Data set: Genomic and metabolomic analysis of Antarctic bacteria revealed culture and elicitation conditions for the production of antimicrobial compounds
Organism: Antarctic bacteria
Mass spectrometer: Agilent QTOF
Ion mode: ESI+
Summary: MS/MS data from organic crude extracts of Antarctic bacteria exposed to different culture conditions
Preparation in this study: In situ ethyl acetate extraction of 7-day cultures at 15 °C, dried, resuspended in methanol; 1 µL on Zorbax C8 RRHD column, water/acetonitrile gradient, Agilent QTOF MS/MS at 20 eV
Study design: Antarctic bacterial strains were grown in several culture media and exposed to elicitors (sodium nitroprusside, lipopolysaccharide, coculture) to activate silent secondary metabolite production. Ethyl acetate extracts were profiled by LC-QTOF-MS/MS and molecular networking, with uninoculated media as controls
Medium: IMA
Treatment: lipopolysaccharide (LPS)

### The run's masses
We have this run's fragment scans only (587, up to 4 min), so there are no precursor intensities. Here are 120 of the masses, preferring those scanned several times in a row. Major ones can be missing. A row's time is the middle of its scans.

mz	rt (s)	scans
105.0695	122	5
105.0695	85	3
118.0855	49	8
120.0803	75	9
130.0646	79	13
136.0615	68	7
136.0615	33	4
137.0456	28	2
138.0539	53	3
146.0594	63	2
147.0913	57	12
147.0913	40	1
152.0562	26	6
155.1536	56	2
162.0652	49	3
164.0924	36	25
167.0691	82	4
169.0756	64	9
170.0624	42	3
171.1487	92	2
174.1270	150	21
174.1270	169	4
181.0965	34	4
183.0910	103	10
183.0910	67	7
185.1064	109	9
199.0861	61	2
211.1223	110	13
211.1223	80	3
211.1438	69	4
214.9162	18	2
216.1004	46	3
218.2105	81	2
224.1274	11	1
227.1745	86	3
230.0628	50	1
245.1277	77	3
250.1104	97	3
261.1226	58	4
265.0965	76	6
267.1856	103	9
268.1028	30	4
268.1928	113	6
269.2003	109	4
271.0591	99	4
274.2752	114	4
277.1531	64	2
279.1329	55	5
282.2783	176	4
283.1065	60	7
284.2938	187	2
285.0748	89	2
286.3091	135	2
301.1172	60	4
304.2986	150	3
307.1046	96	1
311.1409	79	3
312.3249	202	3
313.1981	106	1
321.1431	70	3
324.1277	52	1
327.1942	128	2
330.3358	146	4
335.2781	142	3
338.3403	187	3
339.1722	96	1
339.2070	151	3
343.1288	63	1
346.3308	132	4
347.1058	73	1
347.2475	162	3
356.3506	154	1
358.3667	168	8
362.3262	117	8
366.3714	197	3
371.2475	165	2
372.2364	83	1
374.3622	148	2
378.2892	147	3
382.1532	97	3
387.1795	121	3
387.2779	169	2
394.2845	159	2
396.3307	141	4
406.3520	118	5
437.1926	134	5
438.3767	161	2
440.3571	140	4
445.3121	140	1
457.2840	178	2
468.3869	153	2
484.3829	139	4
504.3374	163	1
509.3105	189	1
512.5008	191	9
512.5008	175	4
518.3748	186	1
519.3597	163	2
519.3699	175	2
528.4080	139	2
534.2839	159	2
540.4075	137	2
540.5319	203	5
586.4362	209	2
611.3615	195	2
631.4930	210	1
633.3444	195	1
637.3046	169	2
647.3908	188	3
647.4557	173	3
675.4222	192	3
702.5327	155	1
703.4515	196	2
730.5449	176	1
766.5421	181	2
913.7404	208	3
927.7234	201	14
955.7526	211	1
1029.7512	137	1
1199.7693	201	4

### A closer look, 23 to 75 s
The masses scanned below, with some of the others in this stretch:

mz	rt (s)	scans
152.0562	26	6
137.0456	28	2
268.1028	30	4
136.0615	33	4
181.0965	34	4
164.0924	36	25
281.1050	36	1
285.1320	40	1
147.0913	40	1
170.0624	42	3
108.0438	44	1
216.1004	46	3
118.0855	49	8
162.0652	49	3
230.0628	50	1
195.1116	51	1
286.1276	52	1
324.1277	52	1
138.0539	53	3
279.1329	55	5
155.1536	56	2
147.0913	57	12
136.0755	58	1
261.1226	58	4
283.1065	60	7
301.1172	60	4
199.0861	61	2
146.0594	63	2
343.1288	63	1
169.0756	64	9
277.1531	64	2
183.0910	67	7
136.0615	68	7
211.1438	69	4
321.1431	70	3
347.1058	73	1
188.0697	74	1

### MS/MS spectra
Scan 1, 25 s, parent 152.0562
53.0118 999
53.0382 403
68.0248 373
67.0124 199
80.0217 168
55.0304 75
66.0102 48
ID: Ion formula C5H6N5O+; adduct and structure open. (p = 1.00)

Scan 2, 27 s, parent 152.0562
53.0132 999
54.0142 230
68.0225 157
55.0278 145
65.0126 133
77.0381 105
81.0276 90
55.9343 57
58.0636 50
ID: Ion formula C5H6N5O+; adduct and structure open. (p = 1.00)

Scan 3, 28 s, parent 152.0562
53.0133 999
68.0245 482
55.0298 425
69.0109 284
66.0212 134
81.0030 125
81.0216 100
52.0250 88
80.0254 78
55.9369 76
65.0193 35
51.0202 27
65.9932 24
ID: Ion formula C5H6N5O+; adduct and structure open. (p = 1.00)

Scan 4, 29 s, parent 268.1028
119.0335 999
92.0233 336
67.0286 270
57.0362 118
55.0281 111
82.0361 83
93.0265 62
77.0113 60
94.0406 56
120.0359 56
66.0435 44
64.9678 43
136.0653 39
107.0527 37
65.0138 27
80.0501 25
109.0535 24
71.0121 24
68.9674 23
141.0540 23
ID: Formula C10H13N5O4, ion [M+H]+. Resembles Adenosine (Nc1ncnc2c1ncn2C1OC(CO)C(O)C1O) but not peak for peak; possibly an isomer. Class: Purine nucleosides.

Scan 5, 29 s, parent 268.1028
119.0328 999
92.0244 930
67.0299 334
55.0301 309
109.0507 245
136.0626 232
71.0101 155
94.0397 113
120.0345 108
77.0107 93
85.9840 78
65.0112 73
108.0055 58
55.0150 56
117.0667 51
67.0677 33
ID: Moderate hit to Adenosine, Nc1ncnc2c1ncn2C1OC(CO)C(O)C1O; C10H13N5O4 as [M+H]+. The formula is firmer than the structure. Class: Purine nucleosides.

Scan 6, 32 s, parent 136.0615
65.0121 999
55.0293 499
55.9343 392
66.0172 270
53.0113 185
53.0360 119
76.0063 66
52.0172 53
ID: Ion formula C5H6N5+; adduct and structure open. Possibly formed in the source. (p = 1.00)

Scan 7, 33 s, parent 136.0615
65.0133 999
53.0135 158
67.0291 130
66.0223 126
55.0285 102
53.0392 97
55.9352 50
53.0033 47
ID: Ion formula C5H6N5+; adduct and structure open. (p = 1.00)

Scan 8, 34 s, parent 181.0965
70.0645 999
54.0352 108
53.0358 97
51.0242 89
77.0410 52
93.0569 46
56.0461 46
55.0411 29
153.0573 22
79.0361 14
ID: Ion formula C9H13N2O2+; adduct and structure open. (p = 0.99)

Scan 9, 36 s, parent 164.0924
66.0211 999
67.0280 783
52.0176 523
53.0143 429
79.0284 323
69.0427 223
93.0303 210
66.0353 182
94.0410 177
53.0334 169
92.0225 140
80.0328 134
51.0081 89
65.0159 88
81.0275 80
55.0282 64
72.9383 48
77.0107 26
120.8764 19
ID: C7H10N5+; most likely C7H9N5 as [M+H]+. No structure assigned. (p = 0.95).
Possible structures for C7H9N5 [M+H]+ (probability): 0.44 6-dimethylaminopurine, CN(C)c1ncnc2nc[nH]c12 | 0.05 N,N-dimethylpurin-4-amine, CN(C)C12N=CN=CC1=NC=N2 | 0.51 something else

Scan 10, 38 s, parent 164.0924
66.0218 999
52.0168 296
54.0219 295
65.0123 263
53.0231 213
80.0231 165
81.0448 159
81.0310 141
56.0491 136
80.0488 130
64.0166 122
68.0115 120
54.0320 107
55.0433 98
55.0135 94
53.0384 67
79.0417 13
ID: C7H10N5+; most likely C7H9N5 as [M+H]+. No structure assigned. (p = 0.79).
Possible structures for C7H10N5 [M]+ (probability): 0.12 3,9-dimethyladenine, Cn1cnc2c(N)nc[n+](C)c21 | 0.03 1,8-dimethyl-7H-purin-1-ium-6-amine, Cc1nc2nc[n+](C)c(N)c2[nH]1 | 0.85 something else

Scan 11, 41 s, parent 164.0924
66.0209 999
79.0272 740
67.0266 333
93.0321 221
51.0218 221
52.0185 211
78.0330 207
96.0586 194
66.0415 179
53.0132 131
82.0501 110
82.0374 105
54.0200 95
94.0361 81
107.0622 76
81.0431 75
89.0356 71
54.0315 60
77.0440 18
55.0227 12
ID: C7H10N5+; most likely C7H9N5 as [M+H]+. No structure assigned. (p = 0.96).
Possible structures (probability): 0.39 6-dimethylaminopurine, CN(C)c1ncnc2nc[nH]c12 as [M+H]+ | 0.07 3-ethyl-[1,2,4]triazolo[4,3-b]pyridazin-8-amine, CCc1nnc2c(N)ccnn12 as [M+H]+ | 0.06 3,9-dimethyladenine, Cn1cnc2c(N)nc[n+](C)c21 as [M]+ | 0.48 something else

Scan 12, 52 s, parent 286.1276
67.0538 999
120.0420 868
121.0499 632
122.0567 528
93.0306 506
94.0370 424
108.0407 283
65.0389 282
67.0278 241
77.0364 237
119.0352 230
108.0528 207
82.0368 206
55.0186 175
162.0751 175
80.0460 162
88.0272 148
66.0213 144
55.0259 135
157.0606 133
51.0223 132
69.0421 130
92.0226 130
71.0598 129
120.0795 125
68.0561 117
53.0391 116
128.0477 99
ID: Fragments with one fitting formula: 71.0598 C3H7N2+, 67.0278 C3H3N2+, 65.0389 C5H5+, 55.0186 C3H3O+, 53.0391 C4H5+.

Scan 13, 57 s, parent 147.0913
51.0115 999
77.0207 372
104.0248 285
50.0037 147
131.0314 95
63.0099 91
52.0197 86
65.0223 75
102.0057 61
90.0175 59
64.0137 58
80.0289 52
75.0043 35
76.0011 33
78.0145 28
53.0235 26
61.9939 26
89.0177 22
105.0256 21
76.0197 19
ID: Ion formula C9H11N2+; adduct and structure open. This ion alone may not settle the call. (p = 0.93)

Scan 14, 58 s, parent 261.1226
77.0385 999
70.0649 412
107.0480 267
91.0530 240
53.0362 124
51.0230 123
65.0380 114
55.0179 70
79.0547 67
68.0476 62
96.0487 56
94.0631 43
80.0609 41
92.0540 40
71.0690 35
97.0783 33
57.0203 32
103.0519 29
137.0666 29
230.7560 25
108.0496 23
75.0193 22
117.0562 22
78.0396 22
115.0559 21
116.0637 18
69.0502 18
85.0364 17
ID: cyclo(tyrosyl-prolyl), O=C1NC(Cc2ccc(O)cc2)C(=O)N2CCCC12 or a close isomer (C14H16N2O3, [M+H]+). (p = 0.91) Class: Carboxylic acids and derivatives.

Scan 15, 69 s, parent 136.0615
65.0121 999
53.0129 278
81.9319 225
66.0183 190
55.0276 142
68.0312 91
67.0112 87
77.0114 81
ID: Ion formula C5H6N5+; adduct and structure open. (p = 1.00)

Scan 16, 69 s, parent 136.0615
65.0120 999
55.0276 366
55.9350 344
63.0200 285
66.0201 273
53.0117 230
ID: Ion formula C5H6N5+; adduct and structure open. (p = 1.00)

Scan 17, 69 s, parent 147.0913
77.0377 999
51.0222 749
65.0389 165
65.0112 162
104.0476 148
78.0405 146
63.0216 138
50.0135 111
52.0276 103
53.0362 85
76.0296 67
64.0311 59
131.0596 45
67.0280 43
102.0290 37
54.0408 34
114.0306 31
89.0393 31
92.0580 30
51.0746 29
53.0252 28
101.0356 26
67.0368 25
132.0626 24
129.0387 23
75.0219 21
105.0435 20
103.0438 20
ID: Ion formula C9H11N2+; adduct and structure open. (p = 1.00)

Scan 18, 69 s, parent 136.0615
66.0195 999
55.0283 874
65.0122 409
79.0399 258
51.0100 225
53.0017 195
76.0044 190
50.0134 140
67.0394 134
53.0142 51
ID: Ion formula C5H6N5+; adduct and structure open. (p = 1.00)

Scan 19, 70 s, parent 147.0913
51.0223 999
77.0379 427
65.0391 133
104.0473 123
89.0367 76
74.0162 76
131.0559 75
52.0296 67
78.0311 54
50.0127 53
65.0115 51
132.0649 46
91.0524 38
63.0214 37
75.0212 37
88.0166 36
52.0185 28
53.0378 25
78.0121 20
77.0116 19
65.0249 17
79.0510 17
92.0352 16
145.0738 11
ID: Ion formula C9H11N2+; adduct and structure open. (p = 1.00)

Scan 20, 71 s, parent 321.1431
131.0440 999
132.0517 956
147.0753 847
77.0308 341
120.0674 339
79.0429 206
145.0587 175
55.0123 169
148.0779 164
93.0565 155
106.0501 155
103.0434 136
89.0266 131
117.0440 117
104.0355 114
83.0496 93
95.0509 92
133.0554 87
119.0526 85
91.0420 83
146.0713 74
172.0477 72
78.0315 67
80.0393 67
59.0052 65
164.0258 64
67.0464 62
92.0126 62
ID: C16H21N2O5+; most likely C16H20N2O5 as [M+H]+. No structure assigned. A better scan would help confirm this. (p = 0.75)

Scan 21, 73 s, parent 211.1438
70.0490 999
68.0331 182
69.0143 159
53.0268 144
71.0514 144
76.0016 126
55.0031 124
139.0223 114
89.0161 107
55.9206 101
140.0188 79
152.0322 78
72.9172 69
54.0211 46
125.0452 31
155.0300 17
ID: Best ion formula, uncertain: C11H19N2O2+. Some main peaks are unassigned, so the spectrum may be mixed.

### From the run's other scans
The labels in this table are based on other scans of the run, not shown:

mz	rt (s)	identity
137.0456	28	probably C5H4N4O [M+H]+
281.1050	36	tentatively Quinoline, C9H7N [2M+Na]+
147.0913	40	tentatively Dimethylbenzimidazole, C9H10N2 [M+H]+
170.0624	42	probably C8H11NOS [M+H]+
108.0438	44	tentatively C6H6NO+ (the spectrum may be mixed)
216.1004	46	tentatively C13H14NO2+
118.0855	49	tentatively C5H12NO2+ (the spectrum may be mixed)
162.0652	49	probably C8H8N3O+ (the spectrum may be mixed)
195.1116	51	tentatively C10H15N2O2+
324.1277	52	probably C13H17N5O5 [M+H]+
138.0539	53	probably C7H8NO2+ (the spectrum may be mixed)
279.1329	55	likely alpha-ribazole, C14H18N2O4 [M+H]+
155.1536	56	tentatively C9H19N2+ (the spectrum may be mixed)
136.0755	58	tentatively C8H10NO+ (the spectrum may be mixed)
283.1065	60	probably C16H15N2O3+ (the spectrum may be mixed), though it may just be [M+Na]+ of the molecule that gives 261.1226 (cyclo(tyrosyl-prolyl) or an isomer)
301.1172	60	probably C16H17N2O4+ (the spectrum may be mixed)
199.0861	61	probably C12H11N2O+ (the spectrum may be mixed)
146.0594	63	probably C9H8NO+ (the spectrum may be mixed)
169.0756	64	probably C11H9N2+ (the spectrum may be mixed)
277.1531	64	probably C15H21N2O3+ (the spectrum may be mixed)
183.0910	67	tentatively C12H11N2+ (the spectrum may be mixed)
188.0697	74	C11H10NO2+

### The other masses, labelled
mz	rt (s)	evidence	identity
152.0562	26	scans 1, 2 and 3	C5H6N5O+
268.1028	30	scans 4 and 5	tentatively Adenosine or an isomer, C10H13N5O4 [M+H]+
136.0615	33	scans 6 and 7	C5H6N5+
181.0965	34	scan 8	C9H13N2O2+
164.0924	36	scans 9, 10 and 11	probably C7H9N5 [M+H]+
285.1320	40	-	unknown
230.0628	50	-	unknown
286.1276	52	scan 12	unknown
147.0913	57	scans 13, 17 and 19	probably C9H11N2+
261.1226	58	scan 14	cyclo(tyrosyl-prolyl) or an isomer, C14H16N2O3 [M+H]+
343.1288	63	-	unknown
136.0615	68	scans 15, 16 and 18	C5H6N5+
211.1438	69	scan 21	tentatively C11H19N2O2+ (the spectrum may be mixed)
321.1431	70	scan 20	probably C16H20N2O5 [M+H]+
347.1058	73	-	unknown